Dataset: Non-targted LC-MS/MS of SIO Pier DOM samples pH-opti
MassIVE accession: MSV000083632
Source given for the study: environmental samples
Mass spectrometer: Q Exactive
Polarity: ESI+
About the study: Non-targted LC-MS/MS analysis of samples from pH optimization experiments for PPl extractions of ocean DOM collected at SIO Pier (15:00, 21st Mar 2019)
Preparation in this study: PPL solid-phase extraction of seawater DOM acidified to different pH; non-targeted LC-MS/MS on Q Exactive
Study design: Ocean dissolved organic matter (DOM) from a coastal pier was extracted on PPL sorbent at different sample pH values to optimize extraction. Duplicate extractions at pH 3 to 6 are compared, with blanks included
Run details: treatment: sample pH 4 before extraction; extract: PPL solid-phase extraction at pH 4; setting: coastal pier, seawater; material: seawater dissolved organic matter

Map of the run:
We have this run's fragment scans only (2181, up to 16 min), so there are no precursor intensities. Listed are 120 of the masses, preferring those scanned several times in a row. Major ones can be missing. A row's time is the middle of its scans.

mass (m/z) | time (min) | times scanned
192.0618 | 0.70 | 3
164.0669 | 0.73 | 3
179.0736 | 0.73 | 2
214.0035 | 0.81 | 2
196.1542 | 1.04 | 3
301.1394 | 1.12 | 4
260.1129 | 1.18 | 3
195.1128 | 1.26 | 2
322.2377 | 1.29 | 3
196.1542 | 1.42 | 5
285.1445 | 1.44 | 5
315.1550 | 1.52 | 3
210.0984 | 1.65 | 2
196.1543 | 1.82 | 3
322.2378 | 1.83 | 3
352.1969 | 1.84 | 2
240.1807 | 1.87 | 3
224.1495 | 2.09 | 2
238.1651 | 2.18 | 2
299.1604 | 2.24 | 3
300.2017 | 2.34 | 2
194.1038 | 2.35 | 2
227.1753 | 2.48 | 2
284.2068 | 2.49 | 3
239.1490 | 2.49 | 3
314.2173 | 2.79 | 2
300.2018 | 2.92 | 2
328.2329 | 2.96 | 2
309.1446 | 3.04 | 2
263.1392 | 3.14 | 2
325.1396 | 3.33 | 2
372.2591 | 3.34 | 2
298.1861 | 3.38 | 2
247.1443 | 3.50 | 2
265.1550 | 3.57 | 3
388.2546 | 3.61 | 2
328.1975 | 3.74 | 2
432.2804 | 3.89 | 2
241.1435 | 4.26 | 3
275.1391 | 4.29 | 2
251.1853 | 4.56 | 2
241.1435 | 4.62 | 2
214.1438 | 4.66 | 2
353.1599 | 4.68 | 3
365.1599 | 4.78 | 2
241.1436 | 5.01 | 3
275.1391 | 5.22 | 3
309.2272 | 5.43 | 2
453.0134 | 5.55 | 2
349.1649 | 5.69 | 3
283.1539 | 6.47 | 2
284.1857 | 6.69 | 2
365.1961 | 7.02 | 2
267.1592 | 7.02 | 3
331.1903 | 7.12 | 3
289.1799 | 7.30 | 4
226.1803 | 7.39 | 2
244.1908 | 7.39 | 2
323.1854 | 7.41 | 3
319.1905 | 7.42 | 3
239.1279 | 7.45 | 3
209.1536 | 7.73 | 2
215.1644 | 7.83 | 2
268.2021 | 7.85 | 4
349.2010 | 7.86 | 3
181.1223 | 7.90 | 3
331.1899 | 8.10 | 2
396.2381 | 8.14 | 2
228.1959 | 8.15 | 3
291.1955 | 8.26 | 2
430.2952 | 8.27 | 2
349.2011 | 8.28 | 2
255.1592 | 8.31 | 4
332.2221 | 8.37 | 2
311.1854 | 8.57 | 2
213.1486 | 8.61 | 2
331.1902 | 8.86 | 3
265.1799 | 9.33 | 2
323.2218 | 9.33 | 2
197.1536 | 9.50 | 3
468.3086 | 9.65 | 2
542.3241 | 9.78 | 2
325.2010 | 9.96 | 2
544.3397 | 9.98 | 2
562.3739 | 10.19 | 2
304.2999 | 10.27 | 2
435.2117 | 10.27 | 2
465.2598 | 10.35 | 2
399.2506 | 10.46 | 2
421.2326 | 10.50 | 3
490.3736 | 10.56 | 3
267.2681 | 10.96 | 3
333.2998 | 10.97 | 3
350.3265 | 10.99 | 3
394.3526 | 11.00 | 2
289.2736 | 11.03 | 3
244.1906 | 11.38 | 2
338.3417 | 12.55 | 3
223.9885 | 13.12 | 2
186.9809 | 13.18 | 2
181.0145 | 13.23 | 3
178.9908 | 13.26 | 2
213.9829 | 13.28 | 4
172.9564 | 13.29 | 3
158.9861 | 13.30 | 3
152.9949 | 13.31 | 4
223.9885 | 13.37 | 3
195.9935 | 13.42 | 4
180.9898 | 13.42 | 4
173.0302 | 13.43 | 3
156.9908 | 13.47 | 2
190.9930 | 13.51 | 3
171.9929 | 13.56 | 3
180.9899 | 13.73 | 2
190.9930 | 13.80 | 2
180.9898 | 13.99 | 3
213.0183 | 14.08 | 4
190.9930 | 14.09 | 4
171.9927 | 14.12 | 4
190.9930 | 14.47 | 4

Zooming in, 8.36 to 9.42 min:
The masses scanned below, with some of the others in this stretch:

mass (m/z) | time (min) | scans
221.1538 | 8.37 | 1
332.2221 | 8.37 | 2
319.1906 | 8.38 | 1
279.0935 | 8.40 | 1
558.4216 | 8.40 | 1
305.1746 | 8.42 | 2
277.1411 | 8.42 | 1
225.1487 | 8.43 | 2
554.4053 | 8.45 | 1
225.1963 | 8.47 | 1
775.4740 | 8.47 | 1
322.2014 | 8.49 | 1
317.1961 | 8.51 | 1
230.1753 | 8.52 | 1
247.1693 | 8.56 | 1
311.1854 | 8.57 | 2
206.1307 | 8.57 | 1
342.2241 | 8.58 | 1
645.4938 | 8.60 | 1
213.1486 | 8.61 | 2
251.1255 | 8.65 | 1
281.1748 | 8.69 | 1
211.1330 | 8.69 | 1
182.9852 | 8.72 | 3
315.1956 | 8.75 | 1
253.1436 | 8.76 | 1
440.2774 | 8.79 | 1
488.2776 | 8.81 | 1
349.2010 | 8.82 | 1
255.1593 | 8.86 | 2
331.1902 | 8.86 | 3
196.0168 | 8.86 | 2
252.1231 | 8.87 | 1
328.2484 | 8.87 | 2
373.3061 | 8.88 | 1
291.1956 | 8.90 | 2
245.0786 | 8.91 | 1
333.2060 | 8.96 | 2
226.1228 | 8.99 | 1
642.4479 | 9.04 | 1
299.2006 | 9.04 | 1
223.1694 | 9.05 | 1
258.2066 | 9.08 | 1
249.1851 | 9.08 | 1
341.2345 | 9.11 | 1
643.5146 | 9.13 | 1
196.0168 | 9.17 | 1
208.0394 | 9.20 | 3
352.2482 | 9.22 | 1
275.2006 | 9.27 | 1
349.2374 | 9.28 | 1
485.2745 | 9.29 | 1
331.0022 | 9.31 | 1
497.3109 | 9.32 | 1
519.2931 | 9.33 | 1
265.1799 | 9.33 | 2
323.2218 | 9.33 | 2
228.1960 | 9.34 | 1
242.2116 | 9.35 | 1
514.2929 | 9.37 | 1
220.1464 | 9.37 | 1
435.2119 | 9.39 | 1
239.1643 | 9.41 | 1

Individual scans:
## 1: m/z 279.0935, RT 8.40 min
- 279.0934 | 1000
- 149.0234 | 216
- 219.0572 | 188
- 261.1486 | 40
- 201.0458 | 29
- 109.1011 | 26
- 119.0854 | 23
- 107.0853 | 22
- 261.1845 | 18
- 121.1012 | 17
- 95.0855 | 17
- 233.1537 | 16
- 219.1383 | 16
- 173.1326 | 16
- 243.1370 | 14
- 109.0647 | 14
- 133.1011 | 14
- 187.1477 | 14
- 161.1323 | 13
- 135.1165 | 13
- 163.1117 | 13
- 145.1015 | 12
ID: Losses from the precursor: C6H6 to 201.0458. Ion formula probably C18H16OP+. This spectrum alone may not be enough to confirm it.

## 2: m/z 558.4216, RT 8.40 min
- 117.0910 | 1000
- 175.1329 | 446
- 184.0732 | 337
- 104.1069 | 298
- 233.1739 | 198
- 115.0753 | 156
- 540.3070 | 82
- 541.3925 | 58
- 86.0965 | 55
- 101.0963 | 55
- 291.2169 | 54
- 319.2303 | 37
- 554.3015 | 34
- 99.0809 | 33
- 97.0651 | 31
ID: By mass alone: 117.0910 C6H13O2+, 115.0753 C6H11O2+, 104.1069 C5H14NO+, 101.0963 C6H13O+, 86.0965 C5H12N+. Formula: undetermined. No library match.

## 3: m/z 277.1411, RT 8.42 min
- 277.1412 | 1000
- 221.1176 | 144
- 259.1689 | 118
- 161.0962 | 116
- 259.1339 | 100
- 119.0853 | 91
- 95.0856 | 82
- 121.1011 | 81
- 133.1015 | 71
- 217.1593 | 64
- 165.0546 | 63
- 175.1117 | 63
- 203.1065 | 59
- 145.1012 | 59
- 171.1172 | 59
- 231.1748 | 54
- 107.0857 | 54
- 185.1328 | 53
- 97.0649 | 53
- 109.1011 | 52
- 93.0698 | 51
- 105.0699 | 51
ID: Likely formula C14H22O4 ([M+Na]+, ion C14H22NaO4+). This ion alone may not settle the call.

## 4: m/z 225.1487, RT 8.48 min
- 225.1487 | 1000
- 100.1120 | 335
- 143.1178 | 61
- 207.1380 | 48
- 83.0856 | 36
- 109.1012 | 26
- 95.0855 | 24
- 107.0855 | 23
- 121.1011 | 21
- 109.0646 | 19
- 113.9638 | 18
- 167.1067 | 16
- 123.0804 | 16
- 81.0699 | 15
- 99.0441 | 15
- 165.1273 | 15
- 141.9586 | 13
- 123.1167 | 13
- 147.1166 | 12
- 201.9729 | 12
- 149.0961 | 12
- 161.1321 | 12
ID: Losses from the precursor: H2O to 207.1380. Likely formula C13H20O3 ([M+H]+, ion C13H21O3+).

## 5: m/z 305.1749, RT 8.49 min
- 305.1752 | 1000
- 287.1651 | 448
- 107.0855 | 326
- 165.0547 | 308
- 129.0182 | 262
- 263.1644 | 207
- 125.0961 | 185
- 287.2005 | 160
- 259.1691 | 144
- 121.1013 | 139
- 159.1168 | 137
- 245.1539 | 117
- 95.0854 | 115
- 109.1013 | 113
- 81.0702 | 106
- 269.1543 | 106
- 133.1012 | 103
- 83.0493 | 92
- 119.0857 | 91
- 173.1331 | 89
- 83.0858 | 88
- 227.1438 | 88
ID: Losses from the precursor: H2O to 287.1651, C2H2O to 263.1644, CH2O2 to 259.1691, C6H10O4 to 159.1168. The ion is C18H25O4+.

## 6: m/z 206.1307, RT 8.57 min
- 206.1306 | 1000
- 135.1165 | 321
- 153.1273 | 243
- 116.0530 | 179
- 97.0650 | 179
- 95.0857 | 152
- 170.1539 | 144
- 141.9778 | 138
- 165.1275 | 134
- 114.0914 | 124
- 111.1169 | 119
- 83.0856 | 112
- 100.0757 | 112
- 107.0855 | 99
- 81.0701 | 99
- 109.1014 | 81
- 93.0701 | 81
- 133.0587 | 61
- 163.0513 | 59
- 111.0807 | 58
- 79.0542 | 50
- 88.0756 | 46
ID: Losses from the precursor: HCl to 170.1539. Ion formula probably C10H21ClNO+.

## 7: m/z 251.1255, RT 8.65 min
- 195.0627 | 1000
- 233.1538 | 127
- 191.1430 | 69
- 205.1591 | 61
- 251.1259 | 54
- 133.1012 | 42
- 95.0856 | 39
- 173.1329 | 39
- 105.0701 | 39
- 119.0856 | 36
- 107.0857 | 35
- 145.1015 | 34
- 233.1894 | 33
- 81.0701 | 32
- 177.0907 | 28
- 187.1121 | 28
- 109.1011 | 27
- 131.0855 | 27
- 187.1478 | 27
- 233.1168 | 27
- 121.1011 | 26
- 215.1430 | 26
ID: Losses from the precursor: C4H8 to 195.0627. Ion formula probably C12H20NaO4+.
Structure candidates for C12H20O4 [M+Na]+, most likely first:
Dibutyl maleate, CCCCOC(=O)C=CC(=O)OCCCC 10%
dibutan-2-yl (E)-but-2-enedioate, CCC(C)OC(=O)C=CC(=O)OC(C)CC 3%
not listed 87%

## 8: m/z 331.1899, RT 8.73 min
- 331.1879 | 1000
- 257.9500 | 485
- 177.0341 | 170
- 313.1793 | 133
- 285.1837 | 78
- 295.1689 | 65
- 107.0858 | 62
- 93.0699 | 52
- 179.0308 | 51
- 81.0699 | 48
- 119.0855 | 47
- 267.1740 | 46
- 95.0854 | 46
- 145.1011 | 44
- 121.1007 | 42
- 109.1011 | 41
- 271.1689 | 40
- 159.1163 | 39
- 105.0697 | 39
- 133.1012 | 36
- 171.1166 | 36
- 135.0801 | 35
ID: Losses from the precursor: H2O to 313.1793, 2 H2O to 295.1689, CH2O2 to 285.1837. By mass alone: 119.0855 C9H11+, 107.0858 C8H11+, 95.0854 C7H11+, 93.0699 C7H9+, 81.0699 C6H9+. Formula: undetermined. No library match.

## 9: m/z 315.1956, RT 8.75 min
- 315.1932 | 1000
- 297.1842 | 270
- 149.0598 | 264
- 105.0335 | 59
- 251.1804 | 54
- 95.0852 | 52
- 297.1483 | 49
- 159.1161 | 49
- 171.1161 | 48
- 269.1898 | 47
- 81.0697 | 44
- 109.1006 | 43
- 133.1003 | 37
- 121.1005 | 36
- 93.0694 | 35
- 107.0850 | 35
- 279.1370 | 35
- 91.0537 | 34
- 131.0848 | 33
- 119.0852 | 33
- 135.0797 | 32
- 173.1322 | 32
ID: Losses from the precursor: H2O to 297.1842, CH2O2 to 269.1898, CH2O2 + H2O to 251.1804. By mass alone: 119.0852 C9H11+, 107.0850 C8H11+, 95.0852 C7H11+, 93.0694 C7H9+, 81.0697 C6H9+. Candidate ion formulas, none certain: C20H27O3+, score 0.96. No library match.

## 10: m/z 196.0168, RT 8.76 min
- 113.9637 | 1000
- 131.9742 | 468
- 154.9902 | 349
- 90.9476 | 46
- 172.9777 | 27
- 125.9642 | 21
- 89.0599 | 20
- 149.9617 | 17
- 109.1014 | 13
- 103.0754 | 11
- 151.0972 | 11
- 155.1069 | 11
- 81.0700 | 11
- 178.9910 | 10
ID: Reads as inorganic or metal-containing ion.

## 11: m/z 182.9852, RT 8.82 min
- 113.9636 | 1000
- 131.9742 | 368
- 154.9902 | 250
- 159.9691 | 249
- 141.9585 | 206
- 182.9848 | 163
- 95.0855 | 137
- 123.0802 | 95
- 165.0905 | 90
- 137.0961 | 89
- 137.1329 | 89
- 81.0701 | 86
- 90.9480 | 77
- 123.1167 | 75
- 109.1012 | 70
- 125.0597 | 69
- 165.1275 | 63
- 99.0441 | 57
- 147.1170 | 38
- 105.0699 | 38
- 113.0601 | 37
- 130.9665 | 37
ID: Losses from the precursor: CO to 154.9902. Formula: undetermined. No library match.

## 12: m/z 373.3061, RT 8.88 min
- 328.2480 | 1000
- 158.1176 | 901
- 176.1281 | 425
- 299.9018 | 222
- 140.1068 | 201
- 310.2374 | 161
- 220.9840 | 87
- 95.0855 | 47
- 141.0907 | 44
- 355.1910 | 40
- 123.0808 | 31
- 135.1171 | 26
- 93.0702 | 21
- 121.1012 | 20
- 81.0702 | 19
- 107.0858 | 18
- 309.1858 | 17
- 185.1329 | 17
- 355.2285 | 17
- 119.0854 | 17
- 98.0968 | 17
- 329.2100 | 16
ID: Losses from the precursor: C2H7N to 328.2480. Ion formula probably C20H41N2O4+.

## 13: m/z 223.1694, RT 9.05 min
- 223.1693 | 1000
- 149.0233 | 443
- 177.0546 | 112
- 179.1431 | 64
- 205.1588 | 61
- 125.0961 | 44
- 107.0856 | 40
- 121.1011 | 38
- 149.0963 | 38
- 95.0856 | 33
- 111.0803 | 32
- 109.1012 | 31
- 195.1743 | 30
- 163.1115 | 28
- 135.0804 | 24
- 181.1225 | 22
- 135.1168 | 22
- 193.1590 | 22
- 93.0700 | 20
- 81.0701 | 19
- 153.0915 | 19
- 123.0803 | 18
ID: Losses from the precursor: H2O to 205.1588. The ion is C14H23O2+.

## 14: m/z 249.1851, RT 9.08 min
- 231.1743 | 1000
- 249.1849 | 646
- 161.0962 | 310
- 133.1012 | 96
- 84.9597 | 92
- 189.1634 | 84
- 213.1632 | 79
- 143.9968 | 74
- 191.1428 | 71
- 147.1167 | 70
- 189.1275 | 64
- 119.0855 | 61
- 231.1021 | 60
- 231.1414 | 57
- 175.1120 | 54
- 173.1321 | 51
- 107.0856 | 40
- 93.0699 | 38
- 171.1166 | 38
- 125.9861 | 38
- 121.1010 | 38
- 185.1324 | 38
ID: Losses from the precursor: H2O to 231.1743. Likely formula C16H24O2 ([M+H]+, ion C16H25O2+).

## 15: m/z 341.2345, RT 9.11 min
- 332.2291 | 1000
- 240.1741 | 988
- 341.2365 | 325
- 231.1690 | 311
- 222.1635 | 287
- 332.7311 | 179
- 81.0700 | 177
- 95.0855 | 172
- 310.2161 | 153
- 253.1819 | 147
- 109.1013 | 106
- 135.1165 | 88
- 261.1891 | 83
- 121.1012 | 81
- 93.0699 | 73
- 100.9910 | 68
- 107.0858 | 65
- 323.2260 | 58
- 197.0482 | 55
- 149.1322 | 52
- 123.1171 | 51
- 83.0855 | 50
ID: By mass alone: 135.1165 C10H15+, 121.1012 C9H13+, 109.1013 C8H13+, 95.0855 C7H11+, 81.0700 C6H9+. Formula: undetermined. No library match.

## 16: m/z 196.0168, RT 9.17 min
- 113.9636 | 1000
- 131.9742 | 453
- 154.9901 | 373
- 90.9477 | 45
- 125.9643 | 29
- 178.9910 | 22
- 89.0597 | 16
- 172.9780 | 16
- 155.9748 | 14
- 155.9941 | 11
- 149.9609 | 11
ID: Reads as inorganic or metal-containing ion.

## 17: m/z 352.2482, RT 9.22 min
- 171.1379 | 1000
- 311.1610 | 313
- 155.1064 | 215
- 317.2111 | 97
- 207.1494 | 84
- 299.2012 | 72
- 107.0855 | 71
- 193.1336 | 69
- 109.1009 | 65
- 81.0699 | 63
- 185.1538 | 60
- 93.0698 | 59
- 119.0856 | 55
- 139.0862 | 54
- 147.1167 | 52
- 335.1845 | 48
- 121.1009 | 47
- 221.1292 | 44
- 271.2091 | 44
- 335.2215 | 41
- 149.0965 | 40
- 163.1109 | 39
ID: Likely formula C20H30O4 ([M+NH4]+, ion C20H34NO4+).
Structure candidates for C20H30O4 [M+NH4]+, most likely first:
Flexibilide, C=C1C(=O)OC2CC1CCC1(C)OC1CCC(C)=CCCC2(C)O 9%
C=C1C(=O)OC2CC1C(O)CC(C)=CCCC(C)=CC(O)CC2C 7%
C=C1CCC2C(C)(C)CCCC2(C)C1CC(O)C1=CC(O)OC1=O 3%
crassin, C=C1C(=O)OC2CC1C(O)CC(C)=CCCC(C)=CCCC2(C)O 3%
not listed 78%

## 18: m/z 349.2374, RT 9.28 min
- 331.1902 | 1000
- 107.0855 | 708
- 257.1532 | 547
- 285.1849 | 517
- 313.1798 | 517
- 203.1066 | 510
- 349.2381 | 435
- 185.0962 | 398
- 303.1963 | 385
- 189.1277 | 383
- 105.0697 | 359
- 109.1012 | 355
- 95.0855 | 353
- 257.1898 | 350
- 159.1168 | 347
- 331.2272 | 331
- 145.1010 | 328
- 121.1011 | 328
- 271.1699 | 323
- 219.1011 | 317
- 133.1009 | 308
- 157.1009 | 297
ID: Losses from the precursor: H2O to 331.2272, C2H6O to 303.1963. The ion is C21H33O4+.
Structure candidates for C21H32O4 [M+H]+, most likely first:
Alfadolone, CC12CC(=O)C3C(CCC4CC(O)CCC43C)C1CCC2C(=O)CO 14%
not listed 86%

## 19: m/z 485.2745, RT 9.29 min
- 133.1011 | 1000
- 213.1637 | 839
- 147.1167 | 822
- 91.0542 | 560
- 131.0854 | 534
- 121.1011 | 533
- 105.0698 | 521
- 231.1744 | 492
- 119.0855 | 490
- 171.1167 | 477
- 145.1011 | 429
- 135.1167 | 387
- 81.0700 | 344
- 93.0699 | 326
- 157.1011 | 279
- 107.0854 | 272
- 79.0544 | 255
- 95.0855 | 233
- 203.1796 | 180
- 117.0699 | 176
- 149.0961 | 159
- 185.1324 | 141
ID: A weak lead: MGMG 16:4, C25H40O9, [M+H]+.

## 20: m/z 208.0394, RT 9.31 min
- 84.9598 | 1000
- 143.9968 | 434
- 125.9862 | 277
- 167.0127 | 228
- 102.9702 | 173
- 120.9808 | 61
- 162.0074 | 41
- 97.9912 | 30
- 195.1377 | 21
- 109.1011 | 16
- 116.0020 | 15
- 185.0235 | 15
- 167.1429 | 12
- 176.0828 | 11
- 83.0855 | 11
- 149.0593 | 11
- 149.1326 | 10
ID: Reads as calcium adduct ion (CaC7H10N3O2+).

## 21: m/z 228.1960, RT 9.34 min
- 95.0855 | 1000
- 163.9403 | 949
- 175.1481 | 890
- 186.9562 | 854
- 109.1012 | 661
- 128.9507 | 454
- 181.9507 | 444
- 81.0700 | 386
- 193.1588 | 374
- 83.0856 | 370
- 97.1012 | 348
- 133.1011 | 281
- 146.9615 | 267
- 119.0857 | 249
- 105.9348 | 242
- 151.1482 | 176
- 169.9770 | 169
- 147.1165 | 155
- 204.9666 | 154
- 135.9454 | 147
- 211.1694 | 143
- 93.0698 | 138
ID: The ion is C13H26NO2+.

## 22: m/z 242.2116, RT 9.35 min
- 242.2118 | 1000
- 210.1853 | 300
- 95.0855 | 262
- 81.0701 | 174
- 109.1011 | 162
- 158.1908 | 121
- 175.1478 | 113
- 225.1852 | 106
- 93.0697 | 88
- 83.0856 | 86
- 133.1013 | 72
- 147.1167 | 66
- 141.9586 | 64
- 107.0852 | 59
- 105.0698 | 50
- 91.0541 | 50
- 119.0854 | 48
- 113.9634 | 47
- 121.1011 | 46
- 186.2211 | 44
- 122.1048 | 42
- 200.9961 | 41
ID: Losses from the precursor: NH3 to 225.1852, CH4O to 210.1853. Tentatively methyl (Z)-13-aminotridec-8-enoate, COC(=O)CCCCCCC=CCCCCN or a related isomer (C14H27NO2, [M+H]+).

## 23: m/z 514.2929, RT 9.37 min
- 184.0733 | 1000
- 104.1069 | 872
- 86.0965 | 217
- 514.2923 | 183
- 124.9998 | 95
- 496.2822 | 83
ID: Fragments are those of a lysophosphatidylcholine. Mass fits LPC 18:5, C26H44NO7P, as [M+H]+.

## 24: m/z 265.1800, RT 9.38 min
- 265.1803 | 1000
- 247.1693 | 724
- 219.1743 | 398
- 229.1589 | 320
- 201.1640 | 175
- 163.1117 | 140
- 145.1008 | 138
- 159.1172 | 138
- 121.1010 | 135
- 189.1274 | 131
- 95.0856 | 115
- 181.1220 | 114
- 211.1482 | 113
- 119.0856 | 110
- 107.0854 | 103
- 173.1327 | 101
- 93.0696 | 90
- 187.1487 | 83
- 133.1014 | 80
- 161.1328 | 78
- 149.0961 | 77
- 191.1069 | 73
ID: Likely formula C16H24O3 ([M+H]+, ion C16H25O3+).

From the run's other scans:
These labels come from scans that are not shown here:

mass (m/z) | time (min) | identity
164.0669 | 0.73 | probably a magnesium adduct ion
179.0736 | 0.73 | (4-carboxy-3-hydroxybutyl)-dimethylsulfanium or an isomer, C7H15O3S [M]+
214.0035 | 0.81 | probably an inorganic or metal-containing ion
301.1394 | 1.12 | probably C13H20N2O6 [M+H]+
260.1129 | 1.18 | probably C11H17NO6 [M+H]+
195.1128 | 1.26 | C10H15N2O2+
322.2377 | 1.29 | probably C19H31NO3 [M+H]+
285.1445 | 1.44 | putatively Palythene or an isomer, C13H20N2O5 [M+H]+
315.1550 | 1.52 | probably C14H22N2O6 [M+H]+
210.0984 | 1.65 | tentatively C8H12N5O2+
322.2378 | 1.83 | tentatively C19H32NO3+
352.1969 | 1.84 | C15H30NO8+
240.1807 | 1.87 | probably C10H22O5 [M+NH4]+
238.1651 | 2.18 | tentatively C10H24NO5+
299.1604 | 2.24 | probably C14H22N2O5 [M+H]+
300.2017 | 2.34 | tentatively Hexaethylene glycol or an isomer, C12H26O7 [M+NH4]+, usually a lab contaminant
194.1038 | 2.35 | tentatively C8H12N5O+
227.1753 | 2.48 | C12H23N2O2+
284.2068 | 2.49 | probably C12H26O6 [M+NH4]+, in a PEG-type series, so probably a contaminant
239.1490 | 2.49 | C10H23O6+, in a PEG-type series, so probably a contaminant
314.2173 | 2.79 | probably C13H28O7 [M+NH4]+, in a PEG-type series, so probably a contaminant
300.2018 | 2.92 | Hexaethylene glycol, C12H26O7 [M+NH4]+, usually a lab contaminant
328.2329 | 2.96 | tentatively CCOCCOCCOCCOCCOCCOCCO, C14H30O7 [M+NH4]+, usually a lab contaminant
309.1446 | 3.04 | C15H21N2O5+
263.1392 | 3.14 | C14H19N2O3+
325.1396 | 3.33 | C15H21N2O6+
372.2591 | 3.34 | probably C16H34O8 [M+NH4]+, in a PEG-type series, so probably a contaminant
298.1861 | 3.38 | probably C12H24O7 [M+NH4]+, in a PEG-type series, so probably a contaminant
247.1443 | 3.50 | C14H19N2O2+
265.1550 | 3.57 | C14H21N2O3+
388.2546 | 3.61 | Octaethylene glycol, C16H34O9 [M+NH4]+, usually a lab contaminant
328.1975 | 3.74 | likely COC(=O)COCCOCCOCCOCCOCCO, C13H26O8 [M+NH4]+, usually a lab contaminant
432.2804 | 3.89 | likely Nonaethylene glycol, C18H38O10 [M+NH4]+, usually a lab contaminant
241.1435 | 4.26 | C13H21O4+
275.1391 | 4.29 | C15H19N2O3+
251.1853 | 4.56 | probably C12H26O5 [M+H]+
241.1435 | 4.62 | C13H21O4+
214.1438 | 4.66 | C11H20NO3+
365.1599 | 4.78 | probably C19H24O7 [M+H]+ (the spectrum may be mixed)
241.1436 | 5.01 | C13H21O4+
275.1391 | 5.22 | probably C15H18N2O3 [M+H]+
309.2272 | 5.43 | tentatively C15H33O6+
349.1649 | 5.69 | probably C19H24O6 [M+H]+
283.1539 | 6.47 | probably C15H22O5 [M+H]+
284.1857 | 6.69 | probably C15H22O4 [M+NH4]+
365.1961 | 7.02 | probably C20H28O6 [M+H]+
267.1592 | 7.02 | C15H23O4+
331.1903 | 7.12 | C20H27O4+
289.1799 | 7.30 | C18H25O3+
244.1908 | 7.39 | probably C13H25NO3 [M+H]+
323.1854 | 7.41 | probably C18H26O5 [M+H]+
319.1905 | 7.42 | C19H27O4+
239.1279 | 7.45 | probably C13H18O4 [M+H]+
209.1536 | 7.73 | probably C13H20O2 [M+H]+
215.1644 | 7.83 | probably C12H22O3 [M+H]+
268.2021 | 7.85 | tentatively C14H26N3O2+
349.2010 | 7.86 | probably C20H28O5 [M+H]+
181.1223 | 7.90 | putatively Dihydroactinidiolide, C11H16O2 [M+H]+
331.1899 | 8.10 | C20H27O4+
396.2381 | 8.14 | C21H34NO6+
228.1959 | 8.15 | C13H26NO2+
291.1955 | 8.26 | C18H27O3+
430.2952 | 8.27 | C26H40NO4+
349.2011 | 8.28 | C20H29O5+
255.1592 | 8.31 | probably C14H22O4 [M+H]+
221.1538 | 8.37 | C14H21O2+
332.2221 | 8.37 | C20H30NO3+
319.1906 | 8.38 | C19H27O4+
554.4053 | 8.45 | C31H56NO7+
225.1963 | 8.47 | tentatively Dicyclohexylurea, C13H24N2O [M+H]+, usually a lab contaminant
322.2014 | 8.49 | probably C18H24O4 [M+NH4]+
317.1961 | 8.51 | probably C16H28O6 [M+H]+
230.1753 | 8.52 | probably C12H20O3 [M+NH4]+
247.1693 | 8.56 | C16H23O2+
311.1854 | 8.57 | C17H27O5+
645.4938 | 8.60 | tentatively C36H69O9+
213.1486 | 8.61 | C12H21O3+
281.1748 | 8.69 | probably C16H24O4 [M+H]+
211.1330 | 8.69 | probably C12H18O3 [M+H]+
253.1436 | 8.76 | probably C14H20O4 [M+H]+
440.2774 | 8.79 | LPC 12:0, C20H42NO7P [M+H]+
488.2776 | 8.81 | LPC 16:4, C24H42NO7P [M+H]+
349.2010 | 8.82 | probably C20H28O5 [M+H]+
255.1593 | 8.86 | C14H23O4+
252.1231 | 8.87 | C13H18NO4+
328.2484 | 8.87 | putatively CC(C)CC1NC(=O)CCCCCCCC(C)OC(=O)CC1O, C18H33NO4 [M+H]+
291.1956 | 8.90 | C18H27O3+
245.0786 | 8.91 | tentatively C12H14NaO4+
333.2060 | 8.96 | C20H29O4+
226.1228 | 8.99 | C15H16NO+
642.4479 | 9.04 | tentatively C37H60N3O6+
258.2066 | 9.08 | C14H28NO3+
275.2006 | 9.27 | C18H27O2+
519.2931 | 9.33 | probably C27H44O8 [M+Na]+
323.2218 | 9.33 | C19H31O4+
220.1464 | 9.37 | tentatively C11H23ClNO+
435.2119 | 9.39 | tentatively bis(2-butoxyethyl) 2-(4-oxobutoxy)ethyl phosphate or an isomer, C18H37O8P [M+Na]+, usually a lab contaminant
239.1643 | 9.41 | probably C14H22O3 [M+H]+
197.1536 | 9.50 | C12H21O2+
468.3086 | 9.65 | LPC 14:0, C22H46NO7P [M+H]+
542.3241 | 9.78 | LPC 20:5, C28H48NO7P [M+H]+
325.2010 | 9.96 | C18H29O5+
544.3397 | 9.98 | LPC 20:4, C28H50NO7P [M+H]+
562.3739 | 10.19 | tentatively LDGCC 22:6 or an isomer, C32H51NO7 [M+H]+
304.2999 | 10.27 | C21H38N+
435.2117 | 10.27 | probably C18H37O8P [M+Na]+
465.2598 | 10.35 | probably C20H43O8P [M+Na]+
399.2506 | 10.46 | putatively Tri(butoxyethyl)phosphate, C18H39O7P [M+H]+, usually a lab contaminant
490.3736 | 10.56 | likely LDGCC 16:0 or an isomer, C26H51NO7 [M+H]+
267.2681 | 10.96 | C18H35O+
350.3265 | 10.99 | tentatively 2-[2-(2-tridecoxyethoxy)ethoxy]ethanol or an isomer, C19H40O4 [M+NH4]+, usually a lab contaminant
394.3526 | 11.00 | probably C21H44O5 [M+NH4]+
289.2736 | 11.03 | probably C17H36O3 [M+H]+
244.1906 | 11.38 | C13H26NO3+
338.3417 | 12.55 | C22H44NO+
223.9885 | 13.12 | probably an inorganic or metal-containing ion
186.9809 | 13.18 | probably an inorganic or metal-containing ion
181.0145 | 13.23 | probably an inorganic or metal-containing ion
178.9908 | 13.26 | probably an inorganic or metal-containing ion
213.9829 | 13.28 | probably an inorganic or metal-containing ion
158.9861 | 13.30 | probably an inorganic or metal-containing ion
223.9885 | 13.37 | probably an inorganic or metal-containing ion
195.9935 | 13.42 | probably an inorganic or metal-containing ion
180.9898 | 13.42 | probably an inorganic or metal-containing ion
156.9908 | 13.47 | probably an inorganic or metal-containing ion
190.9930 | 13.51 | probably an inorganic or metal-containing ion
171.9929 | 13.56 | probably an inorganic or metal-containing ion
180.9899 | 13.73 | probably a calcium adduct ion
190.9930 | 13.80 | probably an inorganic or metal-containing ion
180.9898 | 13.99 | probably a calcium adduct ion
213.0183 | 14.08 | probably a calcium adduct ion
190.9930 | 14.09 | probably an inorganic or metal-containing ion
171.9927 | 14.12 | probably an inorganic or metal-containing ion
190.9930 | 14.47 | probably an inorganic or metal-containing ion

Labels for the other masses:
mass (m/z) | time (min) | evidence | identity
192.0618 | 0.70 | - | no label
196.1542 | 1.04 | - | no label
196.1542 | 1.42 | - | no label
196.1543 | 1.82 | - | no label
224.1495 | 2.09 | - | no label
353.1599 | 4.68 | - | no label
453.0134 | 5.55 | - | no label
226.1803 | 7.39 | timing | probably [M+H-H2O]+ of the molecule that gives 244.1908 (C13H25NO3)
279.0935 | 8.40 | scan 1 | tentatively C18H16OP+
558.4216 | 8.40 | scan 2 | no label
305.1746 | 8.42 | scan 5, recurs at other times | C18H25O4+ (perhaps background, or a peak's tail)
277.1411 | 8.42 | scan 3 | probably C14H22O4 [M+Na]+
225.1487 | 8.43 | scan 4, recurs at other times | probably C13H20O3 [M+H]+ (perhaps background, or a peak's tail)
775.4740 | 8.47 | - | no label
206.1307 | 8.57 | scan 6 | tentatively C10H21ClNO+
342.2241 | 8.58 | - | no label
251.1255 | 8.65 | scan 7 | tentatively C12H20NaO4+
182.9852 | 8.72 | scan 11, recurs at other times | no label (perhaps background, or a peak's tail)
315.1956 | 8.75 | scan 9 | no label
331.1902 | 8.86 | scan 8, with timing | probably [M+H-H2O]+ of the molecule that gives 349.2010 (C20H28O5)
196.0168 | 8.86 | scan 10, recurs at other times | probably an inorganic or metal-containing ion (perhaps background, or a peak's tail)
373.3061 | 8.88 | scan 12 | tentatively C20H41N2O4+
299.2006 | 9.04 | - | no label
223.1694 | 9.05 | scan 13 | probably C14H23O2+
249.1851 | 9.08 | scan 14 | probably C16H24O2 [M+H]+
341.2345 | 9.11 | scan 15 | no label
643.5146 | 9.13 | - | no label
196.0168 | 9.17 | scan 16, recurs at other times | probably an inorganic or metal-containing ion (perhaps background, or a peak's tail)
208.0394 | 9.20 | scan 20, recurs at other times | probably a calcium adduct ion (perhaps background, or a peak's tail)
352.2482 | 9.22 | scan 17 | probably C20H30O4 [M+NH4]+
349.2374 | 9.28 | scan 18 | C21H33O4+
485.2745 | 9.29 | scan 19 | tentatively MGMG 16:4, C25H40O9 [M+H]+
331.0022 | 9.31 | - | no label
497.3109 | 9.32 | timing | probably [M+H]+ of the molecule that gives 519.2931 (C27H44O8)
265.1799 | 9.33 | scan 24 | probably C16H24O3 [M+H]+
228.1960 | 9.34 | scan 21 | C13H26NO2+
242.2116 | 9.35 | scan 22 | tentatively methyl (Z)-13-aminotridec-8-enoate or an isomer, C14H27NO2 [M+H]+
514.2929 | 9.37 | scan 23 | LPC 18:5, C26H44NO7P [M+H]+
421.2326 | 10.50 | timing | probably [M+Na]+ of the molecule that gives 399.2506 (putatively Tri(butoxyethyl)phosphate), usually a lab contaminant
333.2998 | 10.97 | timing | probably [M+H]+ of the molecule that gives 350.3265 (tentatively 2-[2-(2-tridecoxyethoxy)ethoxy]ethanol or an isomer), usually a lab contaminant
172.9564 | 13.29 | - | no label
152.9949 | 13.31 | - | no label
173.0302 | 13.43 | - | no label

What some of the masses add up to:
- At 7.39 min, 2 masses probably come from one molecule, C13H25NO3: 244.1908 [M+H]+ and 226.1803 [M+H-H2O]+.
- At 8.82 min, 2 masses probably come from one molecule, C20H28O5: 349.2010 [M+H]+ and 331.1902 [M+H-H2O]+.
- At 9.33 min, 2 masses probably come from one molecule, C27H44O8: 519.2931 [M+Na]+ and 497.3109 [M+H]+.
- At 10.46 min, 2 masses probably come from one molecule, putatively Tri(butoxyethyl)phosphate (C18H39O7P), usually a lab contaminant: 399.2506 [M+H]+ and 421.2326 [M+Na]+.
- At 10.99 min, 2 masses probably come from one molecule, tentatively 2-[2-(2-tridecoxyethoxy)ethoxy]ethanol or an isomer (C19H40O4), usually a lab contaminant: 350.3265 [M+NH4]+ and 333.2998 [M+H]+.